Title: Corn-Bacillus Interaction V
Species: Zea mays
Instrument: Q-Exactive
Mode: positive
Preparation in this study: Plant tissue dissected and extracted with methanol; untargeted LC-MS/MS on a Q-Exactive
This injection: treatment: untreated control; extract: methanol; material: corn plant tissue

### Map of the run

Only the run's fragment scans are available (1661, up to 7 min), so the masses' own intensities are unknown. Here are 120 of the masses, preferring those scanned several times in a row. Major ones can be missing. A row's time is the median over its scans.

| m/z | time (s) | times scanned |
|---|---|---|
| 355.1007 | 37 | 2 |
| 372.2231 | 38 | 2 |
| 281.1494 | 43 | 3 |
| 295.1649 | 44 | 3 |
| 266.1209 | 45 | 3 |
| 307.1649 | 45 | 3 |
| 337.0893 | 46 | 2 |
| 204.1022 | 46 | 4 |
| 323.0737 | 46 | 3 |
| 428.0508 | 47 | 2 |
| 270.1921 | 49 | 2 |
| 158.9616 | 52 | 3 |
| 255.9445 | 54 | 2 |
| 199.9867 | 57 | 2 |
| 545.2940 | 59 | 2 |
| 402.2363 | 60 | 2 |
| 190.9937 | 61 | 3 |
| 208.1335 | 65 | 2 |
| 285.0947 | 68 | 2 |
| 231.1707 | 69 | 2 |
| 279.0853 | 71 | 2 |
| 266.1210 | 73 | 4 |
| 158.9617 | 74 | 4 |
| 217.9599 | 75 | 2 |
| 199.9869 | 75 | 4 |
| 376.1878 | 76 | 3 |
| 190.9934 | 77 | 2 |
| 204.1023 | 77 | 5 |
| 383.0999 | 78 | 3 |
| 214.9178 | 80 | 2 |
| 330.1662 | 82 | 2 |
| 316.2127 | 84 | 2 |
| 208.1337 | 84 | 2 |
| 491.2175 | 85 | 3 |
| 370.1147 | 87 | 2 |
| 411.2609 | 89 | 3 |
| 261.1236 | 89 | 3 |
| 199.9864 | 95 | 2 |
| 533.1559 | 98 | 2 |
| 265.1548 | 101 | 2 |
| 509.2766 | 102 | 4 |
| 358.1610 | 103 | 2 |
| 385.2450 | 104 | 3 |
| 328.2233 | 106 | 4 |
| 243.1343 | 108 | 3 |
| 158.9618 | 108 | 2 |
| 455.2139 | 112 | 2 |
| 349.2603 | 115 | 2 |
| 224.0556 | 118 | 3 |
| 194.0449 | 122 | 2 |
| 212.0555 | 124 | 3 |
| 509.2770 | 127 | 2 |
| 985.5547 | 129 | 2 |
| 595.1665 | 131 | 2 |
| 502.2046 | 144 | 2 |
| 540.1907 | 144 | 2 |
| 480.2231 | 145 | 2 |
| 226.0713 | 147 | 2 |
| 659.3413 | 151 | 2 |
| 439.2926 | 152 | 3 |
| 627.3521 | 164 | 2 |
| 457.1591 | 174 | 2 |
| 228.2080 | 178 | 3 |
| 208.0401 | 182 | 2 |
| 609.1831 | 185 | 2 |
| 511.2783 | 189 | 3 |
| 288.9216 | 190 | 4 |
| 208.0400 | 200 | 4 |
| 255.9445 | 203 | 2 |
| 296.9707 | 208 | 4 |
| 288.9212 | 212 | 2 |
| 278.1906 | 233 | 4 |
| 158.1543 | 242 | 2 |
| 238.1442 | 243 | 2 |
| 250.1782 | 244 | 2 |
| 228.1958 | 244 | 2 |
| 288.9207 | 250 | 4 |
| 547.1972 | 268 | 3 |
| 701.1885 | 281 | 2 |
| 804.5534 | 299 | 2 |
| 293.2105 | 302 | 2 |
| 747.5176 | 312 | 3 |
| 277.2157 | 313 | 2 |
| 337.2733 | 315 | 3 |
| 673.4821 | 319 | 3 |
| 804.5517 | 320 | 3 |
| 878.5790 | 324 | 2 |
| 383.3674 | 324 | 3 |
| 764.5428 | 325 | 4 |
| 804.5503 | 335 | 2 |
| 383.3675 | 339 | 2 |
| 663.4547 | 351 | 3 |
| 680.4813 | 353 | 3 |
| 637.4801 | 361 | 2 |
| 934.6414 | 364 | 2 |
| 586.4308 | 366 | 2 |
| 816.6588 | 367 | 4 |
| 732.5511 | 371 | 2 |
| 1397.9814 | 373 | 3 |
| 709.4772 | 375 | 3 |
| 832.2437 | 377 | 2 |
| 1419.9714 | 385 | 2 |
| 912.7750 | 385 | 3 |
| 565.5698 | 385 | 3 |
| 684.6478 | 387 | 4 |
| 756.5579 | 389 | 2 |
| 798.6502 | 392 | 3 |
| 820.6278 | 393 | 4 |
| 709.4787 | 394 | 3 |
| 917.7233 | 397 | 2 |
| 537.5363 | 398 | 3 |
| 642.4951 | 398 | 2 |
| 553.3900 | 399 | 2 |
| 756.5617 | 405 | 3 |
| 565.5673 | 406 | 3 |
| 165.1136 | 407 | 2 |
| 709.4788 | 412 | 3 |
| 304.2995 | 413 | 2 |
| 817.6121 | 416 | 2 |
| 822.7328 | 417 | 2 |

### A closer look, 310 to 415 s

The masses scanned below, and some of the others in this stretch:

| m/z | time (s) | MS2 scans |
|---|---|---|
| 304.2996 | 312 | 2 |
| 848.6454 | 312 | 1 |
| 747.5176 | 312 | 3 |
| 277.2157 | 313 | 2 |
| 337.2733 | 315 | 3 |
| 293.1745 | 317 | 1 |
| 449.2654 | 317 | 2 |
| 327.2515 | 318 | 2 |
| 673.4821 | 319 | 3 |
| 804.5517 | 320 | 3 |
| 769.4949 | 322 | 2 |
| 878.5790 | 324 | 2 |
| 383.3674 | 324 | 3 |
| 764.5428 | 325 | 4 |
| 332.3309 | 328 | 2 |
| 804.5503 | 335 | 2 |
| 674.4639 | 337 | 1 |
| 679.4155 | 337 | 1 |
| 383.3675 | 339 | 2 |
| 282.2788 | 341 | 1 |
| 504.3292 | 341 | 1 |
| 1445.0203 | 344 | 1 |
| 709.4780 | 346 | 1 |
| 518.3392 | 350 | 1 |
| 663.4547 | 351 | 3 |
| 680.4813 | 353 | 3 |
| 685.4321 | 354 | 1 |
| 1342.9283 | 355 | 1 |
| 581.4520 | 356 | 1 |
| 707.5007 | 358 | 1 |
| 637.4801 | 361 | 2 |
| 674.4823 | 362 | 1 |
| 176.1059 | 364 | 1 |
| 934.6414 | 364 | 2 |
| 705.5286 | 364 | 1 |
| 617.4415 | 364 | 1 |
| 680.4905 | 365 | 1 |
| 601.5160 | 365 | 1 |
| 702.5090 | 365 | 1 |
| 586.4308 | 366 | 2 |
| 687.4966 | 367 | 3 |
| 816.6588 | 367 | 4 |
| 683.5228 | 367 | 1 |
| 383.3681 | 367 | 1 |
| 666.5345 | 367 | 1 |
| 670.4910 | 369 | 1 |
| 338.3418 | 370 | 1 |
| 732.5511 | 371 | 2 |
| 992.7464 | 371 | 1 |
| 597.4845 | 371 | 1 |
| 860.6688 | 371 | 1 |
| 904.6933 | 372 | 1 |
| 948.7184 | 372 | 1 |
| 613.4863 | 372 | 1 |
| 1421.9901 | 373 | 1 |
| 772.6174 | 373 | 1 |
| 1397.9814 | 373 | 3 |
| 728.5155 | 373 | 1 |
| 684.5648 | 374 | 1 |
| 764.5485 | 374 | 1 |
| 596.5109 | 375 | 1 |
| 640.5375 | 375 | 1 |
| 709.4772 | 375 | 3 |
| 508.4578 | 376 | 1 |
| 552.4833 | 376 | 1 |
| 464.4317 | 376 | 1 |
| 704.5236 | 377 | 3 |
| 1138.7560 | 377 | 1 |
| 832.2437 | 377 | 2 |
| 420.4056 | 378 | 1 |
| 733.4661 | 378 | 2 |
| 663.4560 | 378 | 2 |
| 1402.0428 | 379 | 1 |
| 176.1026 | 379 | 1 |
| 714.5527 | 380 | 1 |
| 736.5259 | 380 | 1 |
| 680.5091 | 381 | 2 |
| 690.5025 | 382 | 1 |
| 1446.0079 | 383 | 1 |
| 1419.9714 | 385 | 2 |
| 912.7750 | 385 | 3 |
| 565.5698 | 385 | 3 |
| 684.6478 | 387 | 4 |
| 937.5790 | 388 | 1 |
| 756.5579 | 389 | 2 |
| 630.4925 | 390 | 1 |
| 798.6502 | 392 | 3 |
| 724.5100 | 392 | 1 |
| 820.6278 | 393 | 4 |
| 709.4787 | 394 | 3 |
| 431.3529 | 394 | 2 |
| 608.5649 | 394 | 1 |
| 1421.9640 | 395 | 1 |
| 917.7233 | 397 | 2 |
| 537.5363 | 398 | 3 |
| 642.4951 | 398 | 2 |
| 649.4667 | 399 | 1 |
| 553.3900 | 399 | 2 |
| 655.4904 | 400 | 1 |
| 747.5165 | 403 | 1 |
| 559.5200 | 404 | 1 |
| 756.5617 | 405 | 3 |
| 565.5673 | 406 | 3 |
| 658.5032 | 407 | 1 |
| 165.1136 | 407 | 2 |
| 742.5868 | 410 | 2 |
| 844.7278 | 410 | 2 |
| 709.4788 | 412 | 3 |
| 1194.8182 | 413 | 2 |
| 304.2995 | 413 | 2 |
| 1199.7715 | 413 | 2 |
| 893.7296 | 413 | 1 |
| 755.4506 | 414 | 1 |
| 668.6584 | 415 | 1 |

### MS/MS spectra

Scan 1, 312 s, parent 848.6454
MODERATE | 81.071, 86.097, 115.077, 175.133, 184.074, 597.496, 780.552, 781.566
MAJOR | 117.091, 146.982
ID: By mass alone: 86.097 C5H12N+.

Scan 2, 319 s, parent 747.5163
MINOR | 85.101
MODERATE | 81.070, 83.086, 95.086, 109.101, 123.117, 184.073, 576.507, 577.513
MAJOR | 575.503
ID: Likely formula C40H75O10P ([M+H]+, ion C40H76O10P+). Confidence 0.97.
Fragment ions: m/z 575.503 C37H67O4+ | m/z 123.117 C9H15+ | m/z 109.101 C8H13+ | m/z 95.086 C7H11+ | m/z 85.101 C6H13+ | m/z 83.086 C6H11+ | m/z 81.070 C6H9+

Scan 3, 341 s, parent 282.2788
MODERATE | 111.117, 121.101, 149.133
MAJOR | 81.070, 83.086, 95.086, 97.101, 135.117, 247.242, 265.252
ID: Composition C18H36NO+; not identified further. Confidence 1.00. Likely class: Fatty Acyls.
Fragment ions: m/z 265.252 C18H33O+ (loss of NH3) | m/z 247.242 C18H31+ (loss of H2O + NH3) | m/z 149.133 C11H17+ | m/z 135.117 C10H15+ | m/z 121.101 C9H13+ | m/z 111.117 C8H15+ | m/z 97.101 C7H13+ | m/z 95.086 C7H11+ | m/z 83.086 C6H11+ | m/z 81.070 C6H9+

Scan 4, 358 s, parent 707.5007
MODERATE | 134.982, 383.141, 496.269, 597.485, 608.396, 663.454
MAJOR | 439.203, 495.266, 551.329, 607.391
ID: No confident match or formula.

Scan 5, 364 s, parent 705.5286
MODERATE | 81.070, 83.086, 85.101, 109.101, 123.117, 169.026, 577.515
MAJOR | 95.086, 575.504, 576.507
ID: Tentatively CCCCC=CCC=CCCCCCCCC(=O)OC(COC(=O)CCCCCCCCCCCCCCCC)COP(=O)(O)OC or a related isomer (C38H71O8P, [M+NH4]+). Confidence 0.52. Likely class: Glycerophospholipids. The selected precursor is its M+1 isotope peak.

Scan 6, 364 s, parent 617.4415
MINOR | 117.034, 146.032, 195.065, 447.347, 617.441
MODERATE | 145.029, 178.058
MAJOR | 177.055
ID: Tentatively COc1cc(C=CC(=O)OCC2COC(=O)CCCCCCCCCCCCCCCCCCCCCCCO2)ccc1O or a related isomer (C37H60O7, [M+H]+). Confidence 0.51.
Ranked candidates: COc1cc(C=CC(=O)OCC2COC(=O)CCCCCCCCCCCCCCCCCCCCCCCO2)ccc1O as [M+H]+: 0.32 | COc1cc(C=CC(=O)OCCCCCCCCCCCCCCCCCCCCCCCC(=O)OCC(O)CO)ccc1O as [M+H-H2O]+: 0.09 | not listed: 0.59
Fragment ions: m/z 617.441 C37H61O7+ precursor | m/z 177.055 C10H9O3+ | m/z 145.029 C9H5O2+

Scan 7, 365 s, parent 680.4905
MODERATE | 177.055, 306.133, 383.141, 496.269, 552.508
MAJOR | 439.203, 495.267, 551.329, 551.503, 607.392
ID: Not annotated.

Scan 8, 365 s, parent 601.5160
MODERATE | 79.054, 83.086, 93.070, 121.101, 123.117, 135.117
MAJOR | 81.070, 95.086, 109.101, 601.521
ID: Likely formula C39H70O5 ([M+H-H2O]+, ion C39H69O4+). Confidence 0.93.
Fragment ions: m/z 601.521 C39H69O4+ precursor | m/z 135.117 C10H15+ | m/z 123.117 C9H15+ | m/z 121.101 C9H13+ | m/z 109.101 C8H13+ | m/z 95.086 C7H11+ | m/z 93.070 C7H9+ | m/z 83.086 C6H11+ | m/z 81.070 C6H9+ | m/z 79.054 C6H7+

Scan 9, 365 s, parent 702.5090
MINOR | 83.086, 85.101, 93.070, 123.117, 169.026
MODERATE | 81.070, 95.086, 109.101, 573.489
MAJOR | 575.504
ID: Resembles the [M+H]+ spectrum of PE 34:2 (m/z 716.5225); the precursor differs by -CH2. So [M+H]+ of C38H72NO8P. The formula is firmer than the structure.
Fragment ions: m/z 575.504 C37H67O4+ | m/z 123.117 C9H15+ | m/z 109.101 C8H13+ | m/z 95.086 C7H11+ | m/z 93.070 C7H9+ | m/z 83.086 C6H11+ | m/z 81.070 C6H9+

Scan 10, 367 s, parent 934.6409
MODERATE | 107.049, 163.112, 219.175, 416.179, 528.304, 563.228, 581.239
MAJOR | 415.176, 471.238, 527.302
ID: Likely CC(C)(C)c1cc(CCC(=O)OCC(CO)(COC(=O)CCc2cc(C(C)(C)C)c(O)c(C(C)(C)C)c2)COC(=O)CCc2cc(C(C)(C)C)c(O)c(C(C)(C)C)c2)cc(C(C)(C)C)c1O (C56H84O10, [M+NH4]+). Confidence 0.74.
Ranked candidates for C56H84O10 [M+NH4]+: CC(C)(C)c1cc(CCC(=O)OCC(CO)(COC(=O)CCc2cc(C(C)(C)C)c(O)c(C(C)(C)C)c2)COC(=O)CCc2cc(C(C)(C)C)c(O)c(C(C)(C)C)c2)cc(C(C)(C)C)c1O: 0.74 | not listed: 0.26
Fragment ions: m/z 581.239 C32H37O10+ | m/z 527.302 C31H43O7+ | m/z 471.238 C27H35O7+ | m/z 415.176 C23H27O7+ | m/z 219.175 C15H23O+ | m/z 163.112 C11H15O+ | m/z 107.049 C7H7O+ hydroxybenzyl

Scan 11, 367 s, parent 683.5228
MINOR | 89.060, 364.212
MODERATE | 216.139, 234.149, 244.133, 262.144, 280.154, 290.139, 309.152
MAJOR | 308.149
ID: Tentative composition C38H71N2O8+. Confidence 0.58.
Fragment ions: m/z 364.212 C20H30NO5+ | m/z 308.149 C16H22NO5+ | m/z 290.139 C16H20NO4+ | m/z 280.154 C15H22NO4+ | m/z 262.144 C15H20NO3+ | m/z 244.133 C15H18NO2+ | m/z 234.149 C14H20NO2+ | m/z 216.139 C14H18NO+

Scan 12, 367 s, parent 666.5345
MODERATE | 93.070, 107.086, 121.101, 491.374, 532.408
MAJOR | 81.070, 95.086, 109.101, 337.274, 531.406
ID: Tentative composition C39H72NO7+. Confidence 0.56.
Fragment ions: m/z 491.374 C30H51O5+ | m/z 337.274 C21H37O3+ | m/z 121.101 C9H13+ | m/z 109.101 C8H13+ | m/z 107.086 C8H11+ | m/z 95.086 C7H11+ | m/z 93.070 C7H9+ | m/z 81.070 C6H9+

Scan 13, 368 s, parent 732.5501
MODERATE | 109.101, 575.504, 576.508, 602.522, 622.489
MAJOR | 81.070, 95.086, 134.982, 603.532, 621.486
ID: Tentative composition C40H79NO8P+. Confidence 0.76.
Fragment ions: m/z 621.486 C34H70O7P+ | m/z 575.504 C37H67O4+ | m/z 109.101 C8H13+ | m/z 95.086 C7H11+ | m/z 81.070 C6H9+

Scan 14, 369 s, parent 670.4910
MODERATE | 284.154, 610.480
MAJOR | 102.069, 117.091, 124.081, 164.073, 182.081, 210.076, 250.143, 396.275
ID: By mass alone: 117.091 C6H13O2+.

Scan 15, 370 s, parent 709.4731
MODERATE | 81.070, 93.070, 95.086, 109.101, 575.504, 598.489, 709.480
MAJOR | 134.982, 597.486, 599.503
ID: By mass alone: 109.101 C8H13+, 95.086 C7H11+, 93.070 C7H9+, 81.070 C6H9+.

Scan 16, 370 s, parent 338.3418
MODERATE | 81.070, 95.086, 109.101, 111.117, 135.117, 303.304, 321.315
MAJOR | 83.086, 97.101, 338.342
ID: Likely formula C22H43NO ([M+H]+, ion C22H44NO+). Confidence 0.98. Likely class: Fatty Acyls.
Fragment ions: m/z 338.342 C22H44NO+ precursor | m/z 321.315 C22H41O+ (loss of NH3) | m/z 303.304 C22H39+ (loss of H2O + NH3) | m/z 135.117 C10H15+ | m/z 111.117 C8H15+ | m/z 109.101 C8H13+ | m/z 97.101 C7H13+ | m/z 95.086 C7H11+ | m/z 83.086 C6H11+ | m/z 81.070 C6H9+

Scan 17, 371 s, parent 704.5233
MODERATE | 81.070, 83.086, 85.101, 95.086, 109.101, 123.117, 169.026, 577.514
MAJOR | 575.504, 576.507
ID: Tentatively CCCCC=CCC=CCCCCCCCC(=O)OC(COC(=O)CCCCCCCCCCCCCCCC)COP(=O)(O)OC or a related isomer (C38H71O8P, [M+NH4]+). Confidence 0.52.
Fragment ions: m/z 575.504 C37H67O4+ | m/z 169.026 C4H10O5P+ | m/z 123.117 C9H15+ | m/z 109.101 C8H13+ | m/z 95.086 C7H11+ | m/z 85.101 C6H13+ | m/z 83.086 C6H11+ | m/z 81.070 C6H9+

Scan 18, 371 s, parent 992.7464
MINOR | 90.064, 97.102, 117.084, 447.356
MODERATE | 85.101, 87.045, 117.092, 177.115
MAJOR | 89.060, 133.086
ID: Tentatively CCCCCCCCCCCCCCCCCCOCCOCCOCCOCCOCCOCCOCCOCCOCCOCCOCCOCCOCCOCCOCCOCCO or a related isomer (C50H102O17, [M+NH4]+). Confidence 0.51.
Fragment ions: m/z 177.115 C11H15NO+• | m/z 133.086 C6H13O3+ | m/z 97.102 C7H13+ | m/z 89.060 C4H9O2+ | m/z 87.045 C4H7O2+ | m/z 85.101 C6H13+

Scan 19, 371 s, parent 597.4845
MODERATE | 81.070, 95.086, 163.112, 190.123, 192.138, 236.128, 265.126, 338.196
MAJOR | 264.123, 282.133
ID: By mass alone: 163.112 C11H15O+, 95.086 C7H11+, 81.070 C6H9+.

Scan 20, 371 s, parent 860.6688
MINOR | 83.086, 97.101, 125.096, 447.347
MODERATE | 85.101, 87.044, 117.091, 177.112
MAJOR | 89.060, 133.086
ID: Tentatively CCCCCCCCCCCCCCCCCCOCCOCCOCCOCCOCCOCCOCCOCCOCCOCCOCCOCCOCCO or a related isomer (C44H90O14, [M+NH4]+). Confidence 0.59. Likely class: Organooxygen compounds.
Fragment ions: m/z 447.347 C28H47O4+ | m/z 177.112 C8H17O4+ | m/z 133.086 C6H13O3+ | m/z 125.096 C8H13O+ | m/z 117.091 C6H13O2+ | m/z 97.101 C7H13+ | m/z 89.060 C4H9O2+ | m/z 87.044 C4H7O2+ | m/z 85.101 C6H13+ | m/z 83.086 C6H11+

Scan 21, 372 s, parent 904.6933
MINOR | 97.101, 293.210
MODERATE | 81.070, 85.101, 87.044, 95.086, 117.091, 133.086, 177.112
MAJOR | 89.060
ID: Likely formula C46H94O15 ([M+NH4]+, ion C46H98NO15+). Confidence 0.85. Likely class: Organooxygen compounds.
Ranked candidates for C46H94O15 [M+NH4]+: CCCCCCCCCCCCCCCCCCOCCOCCOCCOCCOCCOCCOCCOCCOCCOCCOCCOCCOCCOCCO: 0.48 | not listed: 0.52
Fragment ions: m/z 293.210 C18H29O3+ | m/z 177.112 C8H17O4+ | m/z 133.086 C6H13O3+ | m/z 117.091 C6H13O2+ | m/z 97.101 C7H13+ | m/z 95.086 C7H11+ | m/z 89.060 C4H9O2+ | m/z 87.044 C4H7O2+ | m/z 85.101 C6H13+ | m/z 81.070 C6H9+

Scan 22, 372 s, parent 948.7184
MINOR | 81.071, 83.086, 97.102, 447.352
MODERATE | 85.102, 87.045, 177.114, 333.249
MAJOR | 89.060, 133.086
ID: By mass alone: 133.086 C6H13O3+, 97.102 C7H13+, 89.060 C4H9O2+, 83.086 C6H11+, 81.071 C6H9+. Possible markers: 133.086 (polyethylene glycol unit), 89.060 (polyethylene glycol unit).

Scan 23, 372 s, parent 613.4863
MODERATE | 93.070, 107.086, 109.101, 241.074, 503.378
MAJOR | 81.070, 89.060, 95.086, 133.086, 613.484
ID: Tentative composition C39H65O5+.
Fragment ions: m/z 613.484 C39H65O5+ precursor | m/z 109.101 C8H13+ | m/z 107.086 C8H11+ | m/z 95.086 C7H11+ | m/z 93.070 C7H9+ | m/z 81.070 C6H9+

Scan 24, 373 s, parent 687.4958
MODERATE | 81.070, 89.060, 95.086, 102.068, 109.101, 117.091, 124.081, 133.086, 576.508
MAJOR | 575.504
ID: Likely formula C38H71O8P ([M+H]+, ion C38H72O8P+). Confidence 0.85. Likely class: Glycerophospholipids.
Ranked candidates for C38H71O8P [M+H]+: CCCCCC=CCC=CCCCCCCCC(=O)OC(COC(=O)CCCCCCCCCCCCCCC)COP(=O)(O)OC: 0.21 | CCCCCCCC=CCCCCCCCC(=O)OCC(COP(=O)(O)OC)OC(=O)CCCCCCCC=CCCCCCCC: 0.05 | not listed: 0.74
Fragment ions: m/z 575.504 C37H67O4+ | m/z 117.091 C6H13O2+ | m/z 109.101 C8H13+ | m/z 95.086 C7H11+ | m/z 81.070 C6H9+

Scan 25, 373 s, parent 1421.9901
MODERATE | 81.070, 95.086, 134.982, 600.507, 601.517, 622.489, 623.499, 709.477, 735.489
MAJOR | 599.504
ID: Tentative composition C80H143O16P2+. This ion alone may not settle the call. Some main peaks are unassigned, so the spectrum may be mixed.

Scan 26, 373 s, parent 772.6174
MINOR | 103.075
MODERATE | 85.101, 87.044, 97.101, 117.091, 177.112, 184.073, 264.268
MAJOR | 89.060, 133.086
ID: Tentative composition C40H86NO12+. This scan alone may not settle the call. Confidence 0.68.
Fragment ions: m/z 264.268 C18H34N+ | m/z 177.112 C8H17O4+ | m/z 133.086 C6H13O3+ | m/z 117.091 C6H13O2+ | m/z 103.075 C5H11O2+ | m/z 97.101 C7H13+ | m/z 89.060 C4H9O2+ | m/z 87.044 C4H7O2+ | m/z 85.101 C6H13+

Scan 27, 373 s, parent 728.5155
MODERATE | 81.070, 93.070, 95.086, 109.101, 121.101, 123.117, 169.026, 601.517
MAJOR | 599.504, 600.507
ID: Tentative composition C36H74NO13+. The call may need more than this one scan.

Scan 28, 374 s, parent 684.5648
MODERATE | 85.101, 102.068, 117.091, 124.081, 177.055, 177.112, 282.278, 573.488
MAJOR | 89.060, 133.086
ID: By mass alone: 133.086 C6H13O3+, 117.091 C6H13O2+, 89.060 C4H9O2+, 85.101 C6H13+. Possible markers: 133.086 (polyethylene glycol unit), 89.060 (polyethylene glycol unit).

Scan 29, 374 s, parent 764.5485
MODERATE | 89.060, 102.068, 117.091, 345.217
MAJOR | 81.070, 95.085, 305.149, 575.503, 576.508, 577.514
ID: Tentative composition C40H79NO10P+. This scan alone may not settle the call. Confidence 0.61.
Fragment ions: m/z 575.503 C37H67O4+ | m/z 345.217 C18H34O4P+ | m/z 117.091 C6H13O2+ | m/z 95.085 C7H11+ | m/z 81.070 C6H9+

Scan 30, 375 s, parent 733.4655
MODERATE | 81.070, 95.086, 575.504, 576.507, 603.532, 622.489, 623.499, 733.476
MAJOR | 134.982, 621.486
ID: By mass alone: 95.086 C7H11+, 81.070 C6H9+.

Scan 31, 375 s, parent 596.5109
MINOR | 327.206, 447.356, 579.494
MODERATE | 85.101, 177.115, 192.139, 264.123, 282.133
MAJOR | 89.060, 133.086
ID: Composition C32H70NO8+; not identified further. Confidence 0.98. Likely class: Organooxygen compounds.
Fragment ions: m/z 192.139 C12H18NO+ | m/z 85.101 C6H13+

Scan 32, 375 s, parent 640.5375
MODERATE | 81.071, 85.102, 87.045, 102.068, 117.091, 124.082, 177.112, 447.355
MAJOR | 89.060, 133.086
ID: Tentative composition C34H74NO9+. Confidence 0.67.
Ranked candidates for C34H70O9 [M+NH4]+: CCCCCCCCCCCCCCCCCCOCCOCCOCCOCCOCCOCCOCCOCCO: 0.45 | not listed: 0.55
Fragment ions: m/z 117.091 C6H13O2+ | m/z 87.045 C4H7O2+ | m/z 85.102 C6H13+ | m/z 81.071 C6H9+

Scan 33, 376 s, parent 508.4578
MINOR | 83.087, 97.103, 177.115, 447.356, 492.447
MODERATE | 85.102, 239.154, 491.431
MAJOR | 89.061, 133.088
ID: Tentative composition C28H62NO6+. The call may need more than this one scan.

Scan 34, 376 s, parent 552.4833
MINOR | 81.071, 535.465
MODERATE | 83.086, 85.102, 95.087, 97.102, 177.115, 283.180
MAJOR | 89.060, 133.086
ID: Likely formula C30H62O7 ([M+NH4]+, ion C30H66NO7+). Confidence 0.91. Likely class: Organooxygen compounds. This scan alone may not settle the call.
Ranked candidates for C30H62O7 [M+NH4]+: CCCCCCCCCCCCOCC(C)OCC(C)OCC(C)OCC(C)OCC(C)OCC(C)O: 0.47 | not listed: 0.53
Fragment ions: m/z 97.102 C7H13+ | m/z 85.102 C6H13+ | m/z 83.086 C6H11+ | m/z 81.071 C6H9+

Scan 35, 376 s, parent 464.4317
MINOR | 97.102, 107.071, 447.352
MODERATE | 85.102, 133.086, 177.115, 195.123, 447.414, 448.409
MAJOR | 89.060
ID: Tentatively 2-[2-[2-(2-octadecoxyethoxy)ethoxy]ethoxy]ethanol, CCCCCCCCCCCCCCCCCCOCCOCCOCCOCCO or a related isomer (C26H54O5, [M+NH4]+). Confidence 0.65.
Fragment ions: m/z 195.123 C8H19O5+ | m/z 85.102 C6H13+

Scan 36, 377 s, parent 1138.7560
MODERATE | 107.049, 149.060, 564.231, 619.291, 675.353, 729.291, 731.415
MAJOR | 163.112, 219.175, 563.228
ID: Tentative composition C69H104NO12+. Confidence 0.55.
Ranked candidates for C69H100O12 [M+NH4]+: CC(C)(C)c1cc(CCC(=O)OC(OC(=O)CCc2cc(C(C)(C)C)c(O)c(C(C)(C)C)c2)(OC(=O)CCc2cc(C(C)(C)C)c(O)c(C(C)(C)C)c2)OC(=O)CCc2cc(C(C)(C)C)c(O)c(C(C)(C)C)c2)cc(C(C)(C)C)c1O: 0.11 | CC(C)(C)c1cc(CCC(=O)OCC(COC(=O)CCc2cc(C(C)(C)C)c(O)c(C(C)(C)C)c2)(COC(=O)CCc2cc(C(C)(C)C)c(O)c(C(C)(C)C)c2)COC(=O)CCc2cc(C(C)(C)C)c(O)c(C(C)(C)C)c2)ccc1O: 0.09 | not listed: 0.80
Fragment ions: m/z 731.415 C44H59O9+ | m/z 729.291 C41H45O12+ | m/z 675.353 C40H51O9+ | m/z 219.175 C15H23O+ | m/z 163.112 C11H15O+ | m/z 149.060 C9H9O2+ | m/z 107.049 C7H7O+

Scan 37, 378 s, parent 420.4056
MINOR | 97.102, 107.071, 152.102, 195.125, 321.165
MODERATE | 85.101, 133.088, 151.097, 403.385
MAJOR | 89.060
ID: Tentatively 2-[2-(2-octadecoxyethoxy)ethoxy]ethanol, CCCCCCCCCCCCCCCCCCOCCOCCOCCO or a related isomer (C24H50O4, [M+NH4]+). Confidence 0.65. Likely class: Organooxygen compounds.
Fragment ions: m/z 151.097 C6H15O4+ | m/z 97.102 C7H13+ | m/z 85.101 C6H13+

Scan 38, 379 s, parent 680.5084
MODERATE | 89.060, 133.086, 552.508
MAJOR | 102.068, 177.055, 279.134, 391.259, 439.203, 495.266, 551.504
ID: Tentative composition C39H70NO8+. This scan alone may not settle the call.

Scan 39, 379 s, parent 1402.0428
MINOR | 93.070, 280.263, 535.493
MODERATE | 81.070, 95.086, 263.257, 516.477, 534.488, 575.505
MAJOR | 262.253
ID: By mass alone: 95.086 C7H11+, 93.070 C7H9+, 81.070 C6H9+.

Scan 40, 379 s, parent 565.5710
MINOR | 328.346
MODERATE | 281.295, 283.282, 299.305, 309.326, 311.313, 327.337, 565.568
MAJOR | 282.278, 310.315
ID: Likely N-[2-(hexadecanoylamino)ethyl]octadecanamide, CCCCCCCCCCCCCCCCCC(=O)NCCNC(=O)CCCCCCCCCCCCCCC or a close isomer (C36H72N2O2, [M+H]+). Confidence 0.73. Likely class: Fatty Acyls.
Fragment ions: m/z 565.568 C36H73N2O2+ precursor | m/z 327.337 C20H43N2O+ | m/z 309.326 C20H41N2+ | m/z 299.305 C18H39N2O+ | m/z 282.278 C18H36NO+ | m/z 281.295 C18H37N2+

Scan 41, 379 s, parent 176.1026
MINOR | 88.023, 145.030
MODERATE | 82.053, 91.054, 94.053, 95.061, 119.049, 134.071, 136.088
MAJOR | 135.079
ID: No annotation.

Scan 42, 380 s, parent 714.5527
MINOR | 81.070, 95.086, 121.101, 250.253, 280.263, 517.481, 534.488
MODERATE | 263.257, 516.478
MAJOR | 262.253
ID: Tentatively the lipid HexCer 34:2;O3 (C40H75NO9, [M+H]+). Confidence 0.51.
Fragment ions: m/z 534.488 C34H64NO3+ | m/z 516.478 C34H62NO2+ | m/z 280.263 C18H34NO+ | m/z 262.253 C18H32N+ | m/z 250.253 C17H32N+ | m/z 121.101 C9H13+ | m/z 95.086 C7H11+ | m/z 81.070 C6H9+

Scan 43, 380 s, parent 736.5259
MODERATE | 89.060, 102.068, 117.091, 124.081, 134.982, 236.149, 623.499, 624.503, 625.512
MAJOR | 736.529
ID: By mass alone: 117.091 C6H13O2+, 89.060 C4H9O2+. Possible markers: 89.060 (polyethylene glycol unit).

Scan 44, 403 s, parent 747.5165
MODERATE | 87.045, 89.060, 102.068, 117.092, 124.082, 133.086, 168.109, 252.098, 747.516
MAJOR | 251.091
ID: By mass alone: 89.060 C4H9O2+. Possible markers: 89.060 (polyethylene glycol unit).

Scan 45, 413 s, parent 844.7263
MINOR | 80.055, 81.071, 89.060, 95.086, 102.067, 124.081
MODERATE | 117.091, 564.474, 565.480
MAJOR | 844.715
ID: By mass alone: 89.060 C4H9O2+, 81.071 C6H9+. Possible markers: 89.060 (polyethylene glycol unit).

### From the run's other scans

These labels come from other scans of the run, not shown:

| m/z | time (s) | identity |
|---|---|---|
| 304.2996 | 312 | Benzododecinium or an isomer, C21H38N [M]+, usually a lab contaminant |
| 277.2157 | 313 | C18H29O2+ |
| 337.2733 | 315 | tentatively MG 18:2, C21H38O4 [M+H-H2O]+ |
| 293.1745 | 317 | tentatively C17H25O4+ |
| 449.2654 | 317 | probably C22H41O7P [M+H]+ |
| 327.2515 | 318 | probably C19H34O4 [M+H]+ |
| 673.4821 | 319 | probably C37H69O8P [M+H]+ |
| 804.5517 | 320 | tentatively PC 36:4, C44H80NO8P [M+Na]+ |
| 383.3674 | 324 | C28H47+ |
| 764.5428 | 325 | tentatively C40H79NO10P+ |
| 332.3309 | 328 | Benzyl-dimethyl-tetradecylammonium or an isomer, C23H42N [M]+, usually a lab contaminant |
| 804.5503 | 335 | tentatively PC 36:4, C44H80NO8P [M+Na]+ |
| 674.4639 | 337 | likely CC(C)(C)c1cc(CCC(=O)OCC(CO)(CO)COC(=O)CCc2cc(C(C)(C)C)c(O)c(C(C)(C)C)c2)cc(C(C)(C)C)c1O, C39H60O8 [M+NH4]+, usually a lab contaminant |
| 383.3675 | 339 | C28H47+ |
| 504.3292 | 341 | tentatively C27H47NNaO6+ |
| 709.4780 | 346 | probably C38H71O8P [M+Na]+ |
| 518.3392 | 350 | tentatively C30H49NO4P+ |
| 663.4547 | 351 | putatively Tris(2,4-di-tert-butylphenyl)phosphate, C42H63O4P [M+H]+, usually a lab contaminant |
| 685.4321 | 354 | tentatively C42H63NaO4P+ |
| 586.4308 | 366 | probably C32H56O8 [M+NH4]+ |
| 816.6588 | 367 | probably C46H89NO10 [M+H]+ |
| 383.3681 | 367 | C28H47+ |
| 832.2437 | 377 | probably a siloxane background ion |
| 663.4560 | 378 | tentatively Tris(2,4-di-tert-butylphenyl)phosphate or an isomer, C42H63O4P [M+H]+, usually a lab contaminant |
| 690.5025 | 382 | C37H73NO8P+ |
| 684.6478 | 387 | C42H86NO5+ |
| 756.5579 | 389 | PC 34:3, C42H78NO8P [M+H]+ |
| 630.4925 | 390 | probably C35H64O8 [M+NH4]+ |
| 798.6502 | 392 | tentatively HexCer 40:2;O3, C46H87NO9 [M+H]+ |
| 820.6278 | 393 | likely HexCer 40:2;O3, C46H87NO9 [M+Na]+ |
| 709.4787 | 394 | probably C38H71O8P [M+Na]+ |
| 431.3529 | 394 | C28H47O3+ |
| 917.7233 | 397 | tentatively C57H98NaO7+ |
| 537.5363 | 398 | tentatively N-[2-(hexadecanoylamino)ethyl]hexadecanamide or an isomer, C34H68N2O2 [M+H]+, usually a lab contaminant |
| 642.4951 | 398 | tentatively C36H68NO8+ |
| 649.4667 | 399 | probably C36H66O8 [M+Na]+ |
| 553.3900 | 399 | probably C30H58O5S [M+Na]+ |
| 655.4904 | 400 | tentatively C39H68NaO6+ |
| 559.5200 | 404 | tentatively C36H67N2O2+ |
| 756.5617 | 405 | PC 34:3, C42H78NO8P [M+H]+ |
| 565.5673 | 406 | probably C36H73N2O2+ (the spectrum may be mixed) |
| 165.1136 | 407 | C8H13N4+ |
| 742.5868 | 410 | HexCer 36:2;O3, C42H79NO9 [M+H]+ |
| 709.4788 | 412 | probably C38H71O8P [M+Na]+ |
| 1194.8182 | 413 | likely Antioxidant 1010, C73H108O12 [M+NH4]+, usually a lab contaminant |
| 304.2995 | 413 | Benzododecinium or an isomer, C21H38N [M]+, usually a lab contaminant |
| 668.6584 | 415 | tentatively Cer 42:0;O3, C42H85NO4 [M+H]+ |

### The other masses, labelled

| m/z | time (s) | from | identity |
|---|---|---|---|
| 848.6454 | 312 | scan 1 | unknown |
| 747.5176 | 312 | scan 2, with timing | probably C40H75O10P [M+H]+, though it may just be [2M+K]+ of the molecule that gives 337.2733 (tentatively MG 18:2) |
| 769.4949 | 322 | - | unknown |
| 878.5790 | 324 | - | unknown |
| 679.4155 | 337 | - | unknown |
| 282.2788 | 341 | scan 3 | C18H36NO+ |
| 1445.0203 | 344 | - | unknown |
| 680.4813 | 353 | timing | probably [M+NH4]+ of the molecule that gives 663.4547 (putatively Tris(2,4-di-tert-butylphenyl)phosphate), usually a lab contaminant |
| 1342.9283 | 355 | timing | probably [2M+NH4]+ of the molecule that gives 663.4547 (putatively Tris(2,4-di-tert-butylphenyl)phosphate), usually a lab contaminant |
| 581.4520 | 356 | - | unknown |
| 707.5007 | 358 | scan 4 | unknown |
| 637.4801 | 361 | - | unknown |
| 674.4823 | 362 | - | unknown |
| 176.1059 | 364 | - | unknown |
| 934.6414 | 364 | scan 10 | likely CC(C)(C)c1cc(CCC(=O)OCC(CO)(COC(=O)CCc2cc(C(C)(C)C)c(O)c(C(C)(C)C)c2)COC(=O)CCc2cc(C(C)(C)C)c(O)c(C(C)(C)C)c2)cc(C(C)(C)C)c1O, C56H84O10 [M+NH4]+, usually a lab contaminant |
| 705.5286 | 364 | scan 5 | perhaps an isotope peak of C38H75NO8P+ |
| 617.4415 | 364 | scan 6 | tentatively COc1cc(C=CC(=O)OCC2COC(=O)CCCCCCCCCCCCCCCCCCCCCCCO2)ccc1O or an isomer, C37H60O7 [M+H]+ |
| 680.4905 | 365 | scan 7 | unknown |
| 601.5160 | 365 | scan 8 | probably C39H70O5 [M+H-H2O]+ |
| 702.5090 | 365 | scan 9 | probably C38H72NO8P [M+H]+ |
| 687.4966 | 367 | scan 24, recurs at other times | probably C38H71O8P [M+H]+ (perhaps background, or a peak's tail) |
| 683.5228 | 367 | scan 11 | tentatively C38H71N2O8+ |
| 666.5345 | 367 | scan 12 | tentatively C39H72NO7+ |
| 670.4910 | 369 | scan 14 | unknown |
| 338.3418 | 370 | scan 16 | probably C22H43NO [M+H]+ |
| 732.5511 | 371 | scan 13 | tentatively C40H79NO8P+ |
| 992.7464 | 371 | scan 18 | tentatively CCCCCCCCCCCCCCCCCCOCCOCCOCCOCCOCCOCCOCCOCCOCCOCCOCCOCCOCCOCCOCCOCCO or an isomer, C50H102O17 [M+NH4]+, usually a lab contaminant |
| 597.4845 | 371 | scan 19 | unknown |
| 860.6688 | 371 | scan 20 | tentatively CCCCCCCCCCCCCCCCCCOCCOCCOCCOCCOCCOCCOCCOCCOCCOCCOCCOCCOCCO or an isomer, C44H90O14 [M+NH4]+, usually a lab contaminant |
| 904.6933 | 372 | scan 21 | probably C46H94O15 [M+NH4]+ |
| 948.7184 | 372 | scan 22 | unknown |
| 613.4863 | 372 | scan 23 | tentatively C39H65O5+ |
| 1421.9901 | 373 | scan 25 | tentatively C80H143O16P2+ (the spectrum may be mixed) |
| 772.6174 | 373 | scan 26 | tentatively C40H86NO12+ |
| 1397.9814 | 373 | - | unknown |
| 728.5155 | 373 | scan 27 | tentatively C36H74NO13+ |
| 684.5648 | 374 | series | probably an ethoxylated polymer, one of a series 44.026 Da apart in neutral mass |
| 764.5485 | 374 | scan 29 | tentatively C40H79NO10P+ |
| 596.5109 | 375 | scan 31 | C32H70NO8+, in a PEG-type series, so probably a contaminant |
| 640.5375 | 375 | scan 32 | tentatively C34H74NO9+, in a PEG-type series, so probably a contaminant |
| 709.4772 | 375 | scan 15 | unknown |
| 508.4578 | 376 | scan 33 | tentatively C28H62NO6+, in a PEG-type series, so probably a contaminant |
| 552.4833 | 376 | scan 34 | probably C30H62O7 [M+NH4]+, in a PEG-type series, so probably a contaminant |
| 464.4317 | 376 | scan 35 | tentatively 2-[2-[2-(2-octadecoxyethoxy)ethoxy]ethoxy]ethanol or an isomer, C26H54O5 [M+NH4]+, usually a lab contaminant |
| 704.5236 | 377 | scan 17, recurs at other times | tentatively CCCCC=CCC=CCCCCCCCC(=O)OC(COC(=O)CCCCCCCCCCCCCCCC)COP(=O)(O)OC or an isomer, C38H71O8P [M+NH4]+ (perhaps background, or a peak's tail) |
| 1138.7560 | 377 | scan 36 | tentatively C69H104NO12+ |
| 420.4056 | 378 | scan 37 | tentatively 2-[2-(2-octadecoxyethoxy)ethoxy]ethanol or an isomer, C24H50O4 [M+NH4]+, usually a lab contaminant |
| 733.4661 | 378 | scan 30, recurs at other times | unknown (perhaps background, or a peak's tail) |
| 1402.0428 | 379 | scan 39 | unknown |
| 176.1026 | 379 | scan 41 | unknown |
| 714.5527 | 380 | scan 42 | tentatively HexCer 34:2;O3, C40H75NO9 [M+H]+ |
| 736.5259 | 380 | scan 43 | unknown |
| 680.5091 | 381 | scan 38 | tentatively C39H70NO8+ |
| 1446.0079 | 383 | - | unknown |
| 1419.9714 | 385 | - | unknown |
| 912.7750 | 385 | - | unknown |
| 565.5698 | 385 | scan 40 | likely N-[2-(hexadecanoylamino)ethyl]octadecanamide or an isomer, C36H72N2O2 [M+H]+, usually a lab contaminant |
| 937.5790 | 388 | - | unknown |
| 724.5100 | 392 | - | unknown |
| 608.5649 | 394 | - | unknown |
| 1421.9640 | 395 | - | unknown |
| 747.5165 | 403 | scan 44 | unknown |
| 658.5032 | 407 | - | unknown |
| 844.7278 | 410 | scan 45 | unknown |
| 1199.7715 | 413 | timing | probably [M+Na]+ of the molecule that gives 1194.8182 (likely Antioxidant 1010), usually a lab contaminant |
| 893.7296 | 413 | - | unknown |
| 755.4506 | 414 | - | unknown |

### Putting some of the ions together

- At 351 s, 3 masses probably come from one molecule, putatively Tris(2,4-di-tert-butylphenyl)phosphate (C42H63O4P), usually a lab contaminant: 663.4547 [M+H]+, 680.4813 [M+NH4]+ and 1342.9283 [2M+NH4]+.
- At 413 s, 2 masses probably come from one molecule, likely Antioxidant 1010 (C73H108O12), usually a lab contaminant: 1194.8182 [M+NH4]+ and 1199.7715 [M+Na]+.